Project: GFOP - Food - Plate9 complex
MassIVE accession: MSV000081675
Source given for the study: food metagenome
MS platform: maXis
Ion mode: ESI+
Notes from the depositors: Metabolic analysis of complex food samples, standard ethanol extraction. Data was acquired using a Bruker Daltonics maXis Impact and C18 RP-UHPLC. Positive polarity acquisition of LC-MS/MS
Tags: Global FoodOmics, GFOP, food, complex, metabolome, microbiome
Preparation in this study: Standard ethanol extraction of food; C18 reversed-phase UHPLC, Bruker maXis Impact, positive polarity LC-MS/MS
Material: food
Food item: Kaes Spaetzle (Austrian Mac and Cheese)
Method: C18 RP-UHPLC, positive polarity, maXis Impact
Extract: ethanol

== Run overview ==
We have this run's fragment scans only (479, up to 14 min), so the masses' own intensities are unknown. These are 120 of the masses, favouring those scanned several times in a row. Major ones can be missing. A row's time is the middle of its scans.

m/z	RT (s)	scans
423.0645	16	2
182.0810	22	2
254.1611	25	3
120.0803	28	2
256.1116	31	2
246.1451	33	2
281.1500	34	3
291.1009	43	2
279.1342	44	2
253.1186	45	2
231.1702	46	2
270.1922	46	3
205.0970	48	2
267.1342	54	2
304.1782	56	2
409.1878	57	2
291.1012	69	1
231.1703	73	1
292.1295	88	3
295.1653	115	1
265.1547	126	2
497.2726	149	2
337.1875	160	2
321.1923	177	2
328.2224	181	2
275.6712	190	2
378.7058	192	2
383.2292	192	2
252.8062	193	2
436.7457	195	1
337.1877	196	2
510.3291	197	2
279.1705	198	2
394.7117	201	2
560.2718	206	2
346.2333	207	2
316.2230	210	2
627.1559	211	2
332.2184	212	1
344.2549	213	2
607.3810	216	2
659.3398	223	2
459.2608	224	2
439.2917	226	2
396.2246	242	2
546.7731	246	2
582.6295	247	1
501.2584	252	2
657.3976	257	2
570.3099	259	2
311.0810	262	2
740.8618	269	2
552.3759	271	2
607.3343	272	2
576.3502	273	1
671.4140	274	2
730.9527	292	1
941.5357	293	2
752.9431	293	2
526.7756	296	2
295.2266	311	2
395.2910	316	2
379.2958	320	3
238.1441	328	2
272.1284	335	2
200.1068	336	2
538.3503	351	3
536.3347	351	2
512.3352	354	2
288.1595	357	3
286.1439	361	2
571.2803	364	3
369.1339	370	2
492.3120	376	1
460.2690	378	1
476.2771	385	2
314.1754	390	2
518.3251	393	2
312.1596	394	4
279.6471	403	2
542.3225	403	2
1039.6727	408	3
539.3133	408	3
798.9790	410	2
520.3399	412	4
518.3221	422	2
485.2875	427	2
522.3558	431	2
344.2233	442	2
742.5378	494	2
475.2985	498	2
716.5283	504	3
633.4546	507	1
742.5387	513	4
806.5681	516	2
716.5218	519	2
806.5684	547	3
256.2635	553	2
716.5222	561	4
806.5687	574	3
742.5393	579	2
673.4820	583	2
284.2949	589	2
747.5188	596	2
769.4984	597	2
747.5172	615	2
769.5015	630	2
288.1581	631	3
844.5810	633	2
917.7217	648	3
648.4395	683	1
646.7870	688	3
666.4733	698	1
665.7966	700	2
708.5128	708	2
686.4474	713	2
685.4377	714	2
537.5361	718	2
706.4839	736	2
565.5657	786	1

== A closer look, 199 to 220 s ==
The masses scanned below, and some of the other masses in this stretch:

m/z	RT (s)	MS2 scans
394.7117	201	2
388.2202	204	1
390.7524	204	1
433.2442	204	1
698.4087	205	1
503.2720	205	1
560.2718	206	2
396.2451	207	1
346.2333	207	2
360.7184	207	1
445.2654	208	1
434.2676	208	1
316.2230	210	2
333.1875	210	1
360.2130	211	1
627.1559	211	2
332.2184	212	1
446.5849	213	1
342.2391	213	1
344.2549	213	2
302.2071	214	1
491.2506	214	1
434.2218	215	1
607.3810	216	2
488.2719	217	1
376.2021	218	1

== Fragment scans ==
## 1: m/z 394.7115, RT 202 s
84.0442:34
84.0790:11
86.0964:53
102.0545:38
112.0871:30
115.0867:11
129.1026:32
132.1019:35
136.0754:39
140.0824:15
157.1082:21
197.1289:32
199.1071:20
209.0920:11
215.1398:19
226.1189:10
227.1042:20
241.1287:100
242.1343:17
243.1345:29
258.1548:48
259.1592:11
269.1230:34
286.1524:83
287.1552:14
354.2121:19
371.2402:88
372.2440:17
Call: Low-mass fragments fit 157.1082 C6H13N4O+, 136.0754 C8H10NO+, 132.1019 C6H14NO2+, 129.1026 C6H13N2O+, 115.0867 C5H11N2O+, 102.0545 C4H8NO2+, 86.0964 C5H12N+, 84.0442 C4H6NO+. Possible markers: 136.0754 (tyrosine immonium), 86.0964 (leucine or isoleucine immonium), 84.0442 (glutamate or glutamine fragment).

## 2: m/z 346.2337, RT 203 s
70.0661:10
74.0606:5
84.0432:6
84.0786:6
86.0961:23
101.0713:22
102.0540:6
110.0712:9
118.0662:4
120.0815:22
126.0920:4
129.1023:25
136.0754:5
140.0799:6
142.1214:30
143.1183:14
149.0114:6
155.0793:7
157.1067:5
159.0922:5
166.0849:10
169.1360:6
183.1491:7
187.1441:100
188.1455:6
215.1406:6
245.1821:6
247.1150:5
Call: Likely formula C16H31N3O5 ([M+H]+, ion C16H32N3O5+). Estimated probability 0.95.
Chance of each structure for C16H31N3O5 [M+H]+: Thr-Ile-Leu, CCC(C)C(NC(=O)C(N)C(C)O)C(=O)NC(CC(C)C)C(=O)O: 0.10; Thr-Ile-Ile, CCC(C)C(NC(=O)C(NC(=O)C(N)C(C)O)C(C)CC)C(=O)O: 0.08; Thr-Leu-Ile, CCC(C)C(NC(=O)C(CC(C)C)NC(=O)C(N)C(C)O)C(=O)O: 0.05; Thr-Leu-Leu, CC(C)CC(NC(=O)C(CC(C)C)NC(=O)C(N)C(C)O)C(=O)O: 0.04; something else: 0.73
Fragment ions: 187.1441 C9H19N2O2+; 183.1491 C10H19N2O+; 166.0849 C9H12NO2+; 159.0922 C10H11N2+; 143.1183 C7H15N2O+; 142.1214 C8H16NO+; 136.0754 C8H10NO+; 129.1023 C6H13N2O+; 126.0920 C7H12NO+; 120.0815 C8H10N+; 110.0712 C5H8N3+; 102.0540 C4H8NO2+; 101.0713 C4H9N2O+; 86.0961 C5H12N+; 74.0606 C3H8NO+

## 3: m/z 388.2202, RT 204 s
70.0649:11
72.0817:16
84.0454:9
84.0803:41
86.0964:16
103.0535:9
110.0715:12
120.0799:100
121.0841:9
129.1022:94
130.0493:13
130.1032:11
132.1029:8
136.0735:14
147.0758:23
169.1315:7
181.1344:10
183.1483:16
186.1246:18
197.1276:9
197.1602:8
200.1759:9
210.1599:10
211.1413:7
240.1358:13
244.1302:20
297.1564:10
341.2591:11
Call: Neutral losses: C3H9NO2 to 297.1564. Low-mass fragments fit 147.0758 C5H11N2O3+, 130.0493 C5H8NO3+, 129.1022 C6H13N2O+, 120.0799 C8H10N+, 103.0535 C8H7+, 86.0964 C5H12N+, 84.0803 C5H10N+, 70.0649 C4H8N+. Possible markers: 120.0799 (phenylalanine immonium), 86.0964 (leucine or isoleucine immonium), 84.0803 (lysine or pipecolate immonium).

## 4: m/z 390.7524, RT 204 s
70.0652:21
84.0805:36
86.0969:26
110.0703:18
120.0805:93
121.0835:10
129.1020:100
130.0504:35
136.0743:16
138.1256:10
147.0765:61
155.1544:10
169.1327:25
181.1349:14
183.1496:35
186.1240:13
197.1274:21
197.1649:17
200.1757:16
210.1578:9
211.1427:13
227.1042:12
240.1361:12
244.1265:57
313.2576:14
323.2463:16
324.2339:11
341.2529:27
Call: Low-mass fragments fit 155.1544 C9H19N2+, 147.0765 C5H11N2O3+, 129.1020 C6H13N2O+, 120.0805 C8H10N+, 110.0703 C5H8N3+, 86.0969 C5H12N+, 84.0805 C5H10N+, 70.0652 C4H8N+. Possible markers: 120.0805 (phenylalanine immonium), 110.0703 (histidine immonium), 86.0969 (leucine or isoleucine immonium).

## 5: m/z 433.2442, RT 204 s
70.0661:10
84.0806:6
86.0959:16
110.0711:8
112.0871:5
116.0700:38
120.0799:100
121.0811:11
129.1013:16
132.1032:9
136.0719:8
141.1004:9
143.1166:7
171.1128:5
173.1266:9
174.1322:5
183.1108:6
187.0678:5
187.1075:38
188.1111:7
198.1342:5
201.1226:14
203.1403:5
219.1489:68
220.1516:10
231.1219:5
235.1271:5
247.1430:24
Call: Likely CC(NC(=O)C(NC(=O)C(N)Cc1ccccc1)C(C)C)C(=O)N1CCCC1C(=O)O or a close isomer (C22H32N4O5, [M+H]+). Estimated probability 0.73.
Fragment ions: 247.1430 C14H19N2O2+; 231.1219 C11H19O5+; 219.1489 C13H19N2O+; 201.1226 C9H17N2O3+; 187.1075 C8H15N2O3+; 171.1128 C8H15N2O2+; 143.1166 C7H15N2O+; 136.0719 C3H10N3O3+; 129.1013 C6H13N2O+; 120.0799 C8H10N+; 116.0700 C5H10NO2+; 112.0871 C5H10N3+; 110.0711 C5H8N3+; 86.0959 C5H12N+; 84.0806 C5H10N+

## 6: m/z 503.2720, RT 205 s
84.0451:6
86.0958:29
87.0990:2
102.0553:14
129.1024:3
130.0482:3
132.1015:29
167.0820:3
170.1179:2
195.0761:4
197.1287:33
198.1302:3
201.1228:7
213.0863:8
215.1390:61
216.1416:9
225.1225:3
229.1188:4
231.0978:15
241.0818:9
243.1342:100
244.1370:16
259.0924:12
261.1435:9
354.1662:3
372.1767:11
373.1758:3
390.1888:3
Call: [M+H]+ of C22H38N4O9; a weak lead is CC(C)CC(N)C(=O)NC(CCC(=O)O)C(=O)NC(CCC(=O)O)C(=O)NC(CC(C)C)C(=O)O or something close to it. Estimated probability 0.52.
Chance of each structure for C22H38N4O9 [M+H]+: CC(C)CC(N)C(=O)NC(CCC(=O)O)C(=O)NC(CCC(=O)O)C(=O)NC(CC(C)C)C(=O)O: 0.34; something else: 0.66
Fragment ions: 372.1767 C16H26N3O7+; 261.1435 C11H21N2O5+; 259.0924 C10H15N2O6+; 243.1342 C11H19N2O4+; 241.0818 C10H13N2O5+; 231.0978 C9H15N2O5+; 215.1390 C10H19N2O3+; 213.0863 C9H13N2O4+; 201.1228 C9H17N2O3+; 197.1287 C10H17N2O2+; 195.0761 C9H11N2O3+; 132.1015 C6H14NO2+; 102.0553 C4H8NO2+; 86.0958 C5H12N+; 84.0451 C4H6NO+

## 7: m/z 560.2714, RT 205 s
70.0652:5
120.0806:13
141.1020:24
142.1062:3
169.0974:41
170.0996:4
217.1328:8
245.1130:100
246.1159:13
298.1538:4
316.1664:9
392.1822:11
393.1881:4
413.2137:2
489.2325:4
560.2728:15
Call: Likely CC(N)C(=O)N1CCCC1C(=O)NC(Cc1ccccc1)C(=O)N1CCCC1C(=O)NC(CCC(=O)O)C(=O)O or a close isomer (C27H37N5O8, [M+H]+). Estimated probability 0.78.
Fragment ions: 560.2728 C27H38N5O8+ precursor; 298.1538 C17H20N3O2+; 245.1130 C10H17N2O5+; 217.1328 C13H17N2O+; 169.0974 C8H13N2O2+; 141.1020 C7H13N2O+; 120.0806 C8H10N+; 70.0652 C4H8N+

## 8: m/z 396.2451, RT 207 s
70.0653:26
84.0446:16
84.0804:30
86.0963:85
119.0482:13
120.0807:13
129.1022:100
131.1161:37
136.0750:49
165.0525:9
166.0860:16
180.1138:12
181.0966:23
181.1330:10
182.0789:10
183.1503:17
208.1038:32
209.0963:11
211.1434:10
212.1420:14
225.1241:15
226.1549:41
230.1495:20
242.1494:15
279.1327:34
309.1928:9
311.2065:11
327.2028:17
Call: Low-mass fragments fit 129.1022 C6H13N2O+, 120.0807 C8H10N+, 86.0963 C5H12N+, 84.0804 C5H10N+, 84.0446 C4H6NO+, 70.0653 C4H8N+. Possible markers: 86.0963 (leucine or isoleucine immonium), 84.0804 (lysine or pipecolate immonium), 84.0446 (glutamate or glutamine fragment).

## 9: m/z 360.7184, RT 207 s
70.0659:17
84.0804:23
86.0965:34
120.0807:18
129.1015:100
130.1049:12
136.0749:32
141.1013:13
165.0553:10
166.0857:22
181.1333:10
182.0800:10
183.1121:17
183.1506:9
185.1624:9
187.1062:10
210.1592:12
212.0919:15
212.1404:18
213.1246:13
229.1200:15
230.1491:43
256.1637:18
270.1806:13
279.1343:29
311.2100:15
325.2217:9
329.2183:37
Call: Low-mass fragments fit 120.0807 C8H10N+, 86.0965 C5H12N+, 84.0804 C5H10N+. Possible markers: 120.0807 (phenylalanine immonium), 86.0965 (leucine or isoleucine immonium), 84.0804 (lysine or pipecolate immonium).

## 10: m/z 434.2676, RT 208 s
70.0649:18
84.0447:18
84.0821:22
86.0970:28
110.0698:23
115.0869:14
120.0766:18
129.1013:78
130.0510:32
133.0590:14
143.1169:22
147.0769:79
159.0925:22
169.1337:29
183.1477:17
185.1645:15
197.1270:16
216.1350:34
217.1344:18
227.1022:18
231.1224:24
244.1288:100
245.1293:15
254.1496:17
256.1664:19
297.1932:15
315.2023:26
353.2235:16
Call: Low-mass fragments fit 169.1337 C9H17N2O+, 115.0869 C5H11N2O+, 84.0447 C4H6NO+, 70.0649 C4H8N+. Possible markers: 84.0447 (glutamate or glutamine fragment), 70.0649 (proline immonium).

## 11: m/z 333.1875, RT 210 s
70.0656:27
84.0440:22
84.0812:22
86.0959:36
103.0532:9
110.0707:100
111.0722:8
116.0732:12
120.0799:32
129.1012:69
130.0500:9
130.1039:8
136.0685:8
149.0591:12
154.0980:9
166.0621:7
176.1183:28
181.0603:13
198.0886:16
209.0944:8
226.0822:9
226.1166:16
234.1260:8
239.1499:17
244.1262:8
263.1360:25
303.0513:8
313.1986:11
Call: Low-mass fragments fit 130.0500 C5H8NO3+, 120.0799 C8H10N+, 110.0707 C5H8N3+, 86.0959 C5H12N+, 84.0812 C5H10N+, 84.0440 C4H6NO+, 70.0656 C4H8N+. Possible markers: 120.0799 (phenylalanine immonium), 110.0707 (histidine immonium), 86.0959 (leucine or isoleucine immonium).

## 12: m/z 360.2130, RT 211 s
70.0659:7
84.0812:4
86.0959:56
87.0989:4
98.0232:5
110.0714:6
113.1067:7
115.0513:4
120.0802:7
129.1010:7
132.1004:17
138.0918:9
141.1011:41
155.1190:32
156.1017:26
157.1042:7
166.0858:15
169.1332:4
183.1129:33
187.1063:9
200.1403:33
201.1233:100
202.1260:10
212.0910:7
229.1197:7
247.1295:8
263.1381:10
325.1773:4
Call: Likely formula C16H29N3O6 ([M+H]+, ion C16H30N3O6+). Estimated probability 0.93. Class: Polypeptides.
Chance of each structure for C16H29N3O6 [M+H]+: Asp-Ile-Ile, CCC(C)C(NC(=O)C(NC(=O)C(N)CC(=O)O)C(C)CC)C(=O)O: 0.11; Asp-Leu-Ile, CCC(C)C(NC(=O)C(CC(C)C)NC(=O)C(N)CC(=O)O)C(=O)O: 0.08; Asp-Leu-Leu, CC(C)CC(NC(=O)C(CC(C)C)NC(=O)C(N)CC(=O)O)C(=O)O: 0.07; Asp-Ile-Leu, CCC(C)C(NC(=O)C(N)CC(=O)O)C(=O)NC(CC(C)C)C(=O)O: 0.07; something else: 0.67
Fragment ions: 263.1381 C14H19N2O3+; 212.0910 C10H14NO4+; 201.1233 C9H17N2O3+; 187.1063 C8H15N2O3+; 183.1129 C9H15N2O2+; 169.1332 C9H17N2O+; 166.0858 C9H12NO2+; 156.1017 C8H14NO2+; 141.1011 C7H13N2O+; 138.0918 C8H12NO+; 129.1010 C6H13N2O+; 120.0802 C8H10N+; 113.1067 C6H13N2+; 110.0714 C5H8N3+; 98.0232 C4H4NO2+; 86.0959 C5H12N+; 70.0659 C4H8N+

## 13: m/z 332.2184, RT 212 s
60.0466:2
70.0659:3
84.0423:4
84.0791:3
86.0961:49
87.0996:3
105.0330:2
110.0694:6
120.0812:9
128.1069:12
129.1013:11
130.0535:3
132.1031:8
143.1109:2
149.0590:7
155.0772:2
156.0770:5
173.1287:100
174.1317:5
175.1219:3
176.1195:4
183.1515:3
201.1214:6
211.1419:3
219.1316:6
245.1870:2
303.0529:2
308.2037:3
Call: Likely formula C15H29N3O5 ([M+H]+, ion C15H30N3O5+). Estimated probability 0.94.
Chance of each structure for C15H29N3O5 [M+H]+: Ser-Ile-Ile, CCC(C)C(NC(=O)C(NC(=O)C(N)CO)C(C)CC)C(=O)O: 0.16; Ser-Ile-Leu, CCC(C)C(NC(=O)C(N)CO)C(=O)NC(CC(C)C)C(=O)O: 0.10; Ser-Leu-Leu, CC(C)CC(NC(=O)C(CC(C)C)NC(=O)C(N)CO)C(=O)O: 0.04; Ser-Leu-Ile, CCC(C)C(NC(=O)C(CC(C)C)NC(=O)C(N)CO)C(=O)O: 0.04; something else: 0.66
Fragment ions: 173.1287 C8H17N2O2+; 156.0770 C6H10N3O2+; 149.0590 C9H9O2+; 129.1013 C6H13N2O+; 128.1069 C7H14NO+; 120.0812 C8H10N+; 86.0961 C5H12N+

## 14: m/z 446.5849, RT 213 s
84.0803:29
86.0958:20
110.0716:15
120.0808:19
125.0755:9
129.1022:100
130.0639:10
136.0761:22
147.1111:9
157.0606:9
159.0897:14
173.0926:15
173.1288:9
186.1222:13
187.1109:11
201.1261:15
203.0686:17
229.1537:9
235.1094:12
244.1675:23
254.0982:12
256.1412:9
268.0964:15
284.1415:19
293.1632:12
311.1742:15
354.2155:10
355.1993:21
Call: Low-mass fragments fit 157.0606 C6H9N2O3+, 136.0761 C8H10NO+, 129.1022 C6H13N2O+, 120.0808 C8H10N+, 86.0958 C5H12N+, 84.0803 C5H10N+. Possible markers: 136.0761 (tyrosine immonium), 120.0808 (phenylalanine immonium), 86.0958 (leucine or isoleucine immonium).

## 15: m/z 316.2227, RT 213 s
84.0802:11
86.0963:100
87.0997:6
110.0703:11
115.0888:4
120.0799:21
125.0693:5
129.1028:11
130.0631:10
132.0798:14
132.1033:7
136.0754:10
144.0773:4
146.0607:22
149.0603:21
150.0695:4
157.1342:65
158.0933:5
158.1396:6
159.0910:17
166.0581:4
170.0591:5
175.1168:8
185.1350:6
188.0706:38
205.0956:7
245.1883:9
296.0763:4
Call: Low-mass fragments fit 136.0754 C8H10NO+, 120.0799 C8H10N+, 110.0703 C5H8N3+, 86.0963 C5H12N+, 84.0802 C5H10N+. Possible markers: 120.0799 (phenylalanine immonium), 86.0963 (leucine or isoleucine immonium).

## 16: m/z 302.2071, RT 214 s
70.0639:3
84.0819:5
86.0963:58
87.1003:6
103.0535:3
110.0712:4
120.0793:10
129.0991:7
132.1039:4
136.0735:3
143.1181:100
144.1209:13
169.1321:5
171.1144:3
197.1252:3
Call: Ion formula probably C14H28N3O4+. The call may need more than this one scan. Estimated probability 0.61.
Fragment ions: 143.1181 C7H15N2O+; 86.0963 C5H12N+

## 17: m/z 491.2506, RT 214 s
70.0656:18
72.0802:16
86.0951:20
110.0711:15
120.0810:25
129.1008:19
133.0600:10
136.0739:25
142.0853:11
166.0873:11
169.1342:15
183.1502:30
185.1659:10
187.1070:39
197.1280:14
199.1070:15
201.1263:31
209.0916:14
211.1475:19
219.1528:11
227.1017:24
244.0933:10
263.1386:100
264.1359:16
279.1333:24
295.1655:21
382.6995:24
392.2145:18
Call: Ion formula probably C24H35N4O7+. Estimated probability 0.58.
Chance of each structure for C24H34N4O7 [M+H]+: CCC(C)C(NC(=O)C(N)CC(=O)O)C(=O)N1CCCC1C(=O)NC(Cc1ccccc1)C(=O)O: 0.20; something else: 0.80
Fragment ions: 295.1655 C15H23N2O4+; 279.1333 C14H19N2O4+; 263.1386 C14H19N2O3+; 227.1017 C10H15N2O4+; 211.1475 C16H19+; 209.0916 C10H13N2O3+; 201.1263 C14H17O+; 199.1070 C9H15N2O3+; 197.1280 C10H17N2O2+; 187.1070 C8H15N2O3+; 142.0853 C7H12NO2+; 136.0739 C6H8N4+•; 133.0600 C4H9N2O3+; 120.0810 C8H10N+; 110.0711 C5H8N3+; 72.0802 C4H10N+; 70.0656 C4H8N+

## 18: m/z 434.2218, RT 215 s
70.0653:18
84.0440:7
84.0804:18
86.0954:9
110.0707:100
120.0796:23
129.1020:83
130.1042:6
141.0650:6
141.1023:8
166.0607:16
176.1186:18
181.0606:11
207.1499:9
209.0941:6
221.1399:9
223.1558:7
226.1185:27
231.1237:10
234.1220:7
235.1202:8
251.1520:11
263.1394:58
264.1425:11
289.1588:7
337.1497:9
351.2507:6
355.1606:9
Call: Low-mass fragments fit 141.1023 C7H13N2O+, 141.0650 C6H9N2O2+, 129.1020 C6H13N2O+, 110.0707 C5H8N3+, 84.0804 C5H10N+, 84.0440 C4H6NO+, 70.0653 C4H8N+. Possible markers: 110.0707 (histidine immonium), 84.0804 (lysine or pipecolate immonium), 70.0653 (proline immonium).

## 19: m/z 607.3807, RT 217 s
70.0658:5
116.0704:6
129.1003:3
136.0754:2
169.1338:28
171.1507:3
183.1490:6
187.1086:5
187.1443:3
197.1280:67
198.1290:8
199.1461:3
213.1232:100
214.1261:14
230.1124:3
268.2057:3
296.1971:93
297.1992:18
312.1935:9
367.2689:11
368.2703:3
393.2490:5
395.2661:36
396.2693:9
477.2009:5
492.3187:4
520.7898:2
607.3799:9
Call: [M+H]+ of C30H50N6O7; a weak lead is CC(C)C(NC(=O)C1CCCN1)C(=O)NC(C(=O)NC(C(=O)N1CCCC1C(=O)N1CCCC1C(=O)O)C(C)C)C(C)C or something close to it. Estimated probability 0.64.
Fragment ions: 607.3799 C30H51N6O7+ precursor; 393.2490 C20H33N4O4+; 296.1971 C15H26N3O3+; 213.1232 C10H17N2O3+; 197.1280 C10H17N2O2+; 183.1490 C10H19N2O+; 169.1338 C9H17N2O+; 116.0704 C5H10NO2+; 70.0658 C4H8N+

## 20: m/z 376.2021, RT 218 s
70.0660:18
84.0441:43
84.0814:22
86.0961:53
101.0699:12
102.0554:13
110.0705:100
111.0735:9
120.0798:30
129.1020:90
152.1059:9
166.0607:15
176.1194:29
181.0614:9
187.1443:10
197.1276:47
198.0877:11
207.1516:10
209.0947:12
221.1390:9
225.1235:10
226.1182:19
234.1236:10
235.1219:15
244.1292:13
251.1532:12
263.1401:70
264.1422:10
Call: Formula candidates: C23H26N3O2+, score 0.82. Top candidate: [M+H]+ of C23H25N3O2. If C23H26N3O2+: peaks explained: 251.1532 C17H19N2+, 235.1219 C16H15N2+, 234.1236 C12H16N3O2+, 197.1276 C10H17N2O2+, 187.1443 C9H19N2O2+, 166.0607 C7H8N3O2+, 152.1059 C9H14NO+, 129.1020 C6H13N2O+, 120.0798 C8H10N+, 110.0705 C5H8N3+, 102.0554 C4H8NO2+, 101.0699 C4H9N2O+, 86.0961 C5H12N+, 84.0814 C5H10N+, 84.0441 C4H6NO+.

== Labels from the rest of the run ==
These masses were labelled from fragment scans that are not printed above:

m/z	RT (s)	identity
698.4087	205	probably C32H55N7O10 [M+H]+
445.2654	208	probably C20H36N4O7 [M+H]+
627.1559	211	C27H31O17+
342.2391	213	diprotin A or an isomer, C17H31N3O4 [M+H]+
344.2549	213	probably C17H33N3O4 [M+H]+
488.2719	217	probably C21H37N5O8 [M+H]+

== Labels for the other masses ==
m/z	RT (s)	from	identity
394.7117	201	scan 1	no label
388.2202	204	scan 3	no label
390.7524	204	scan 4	no label
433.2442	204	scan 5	likely CC(NC(=O)C(NC(=O)C(N)Cc1ccccc1)C(C)C)C(=O)N1CCCC1C(=O)O or an isomer, C22H32N4O5 [M+H]+
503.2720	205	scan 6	tentatively CC(C)CC(N)C(=O)NC(CCC(=O)O)C(=O)NC(CCC(=O)O)C(=O)NC(CC(C)C)C(=O)O or an isomer, C22H38N4O9 [M+H]+
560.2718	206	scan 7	likely CC(N)C(=O)N1CCCC1C(=O)NC(Cc1ccccc1)C(=O)N1CCCC1C(=O)NC(CCC(=O)O)C(=O)O or an isomer, C27H37N5O8 [M+H]+
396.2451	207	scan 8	no label
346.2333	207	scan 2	probably C16H31N3O5 [M+H]+
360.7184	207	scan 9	no label
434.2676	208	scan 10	no label
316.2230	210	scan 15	no label
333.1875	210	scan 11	no label
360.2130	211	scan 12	probably C16H29N3O6 [M+H]+
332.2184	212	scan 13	probably C15H29N3O5 [M+H]+
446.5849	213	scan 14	no label
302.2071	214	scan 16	tentatively C14H28N3O4+
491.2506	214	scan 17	tentatively C24H35N4O7+
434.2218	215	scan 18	no label
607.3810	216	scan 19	tentatively CC(C)C(NC(=O)C1CCCN1)C(=O)NC(C(=O)NC(C(=O)N1CCCC1C(=O)N1CCCC1C(=O)O)C(C)C)C(C)C or an isomer, C30H50N6O7 [M+H]+
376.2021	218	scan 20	no label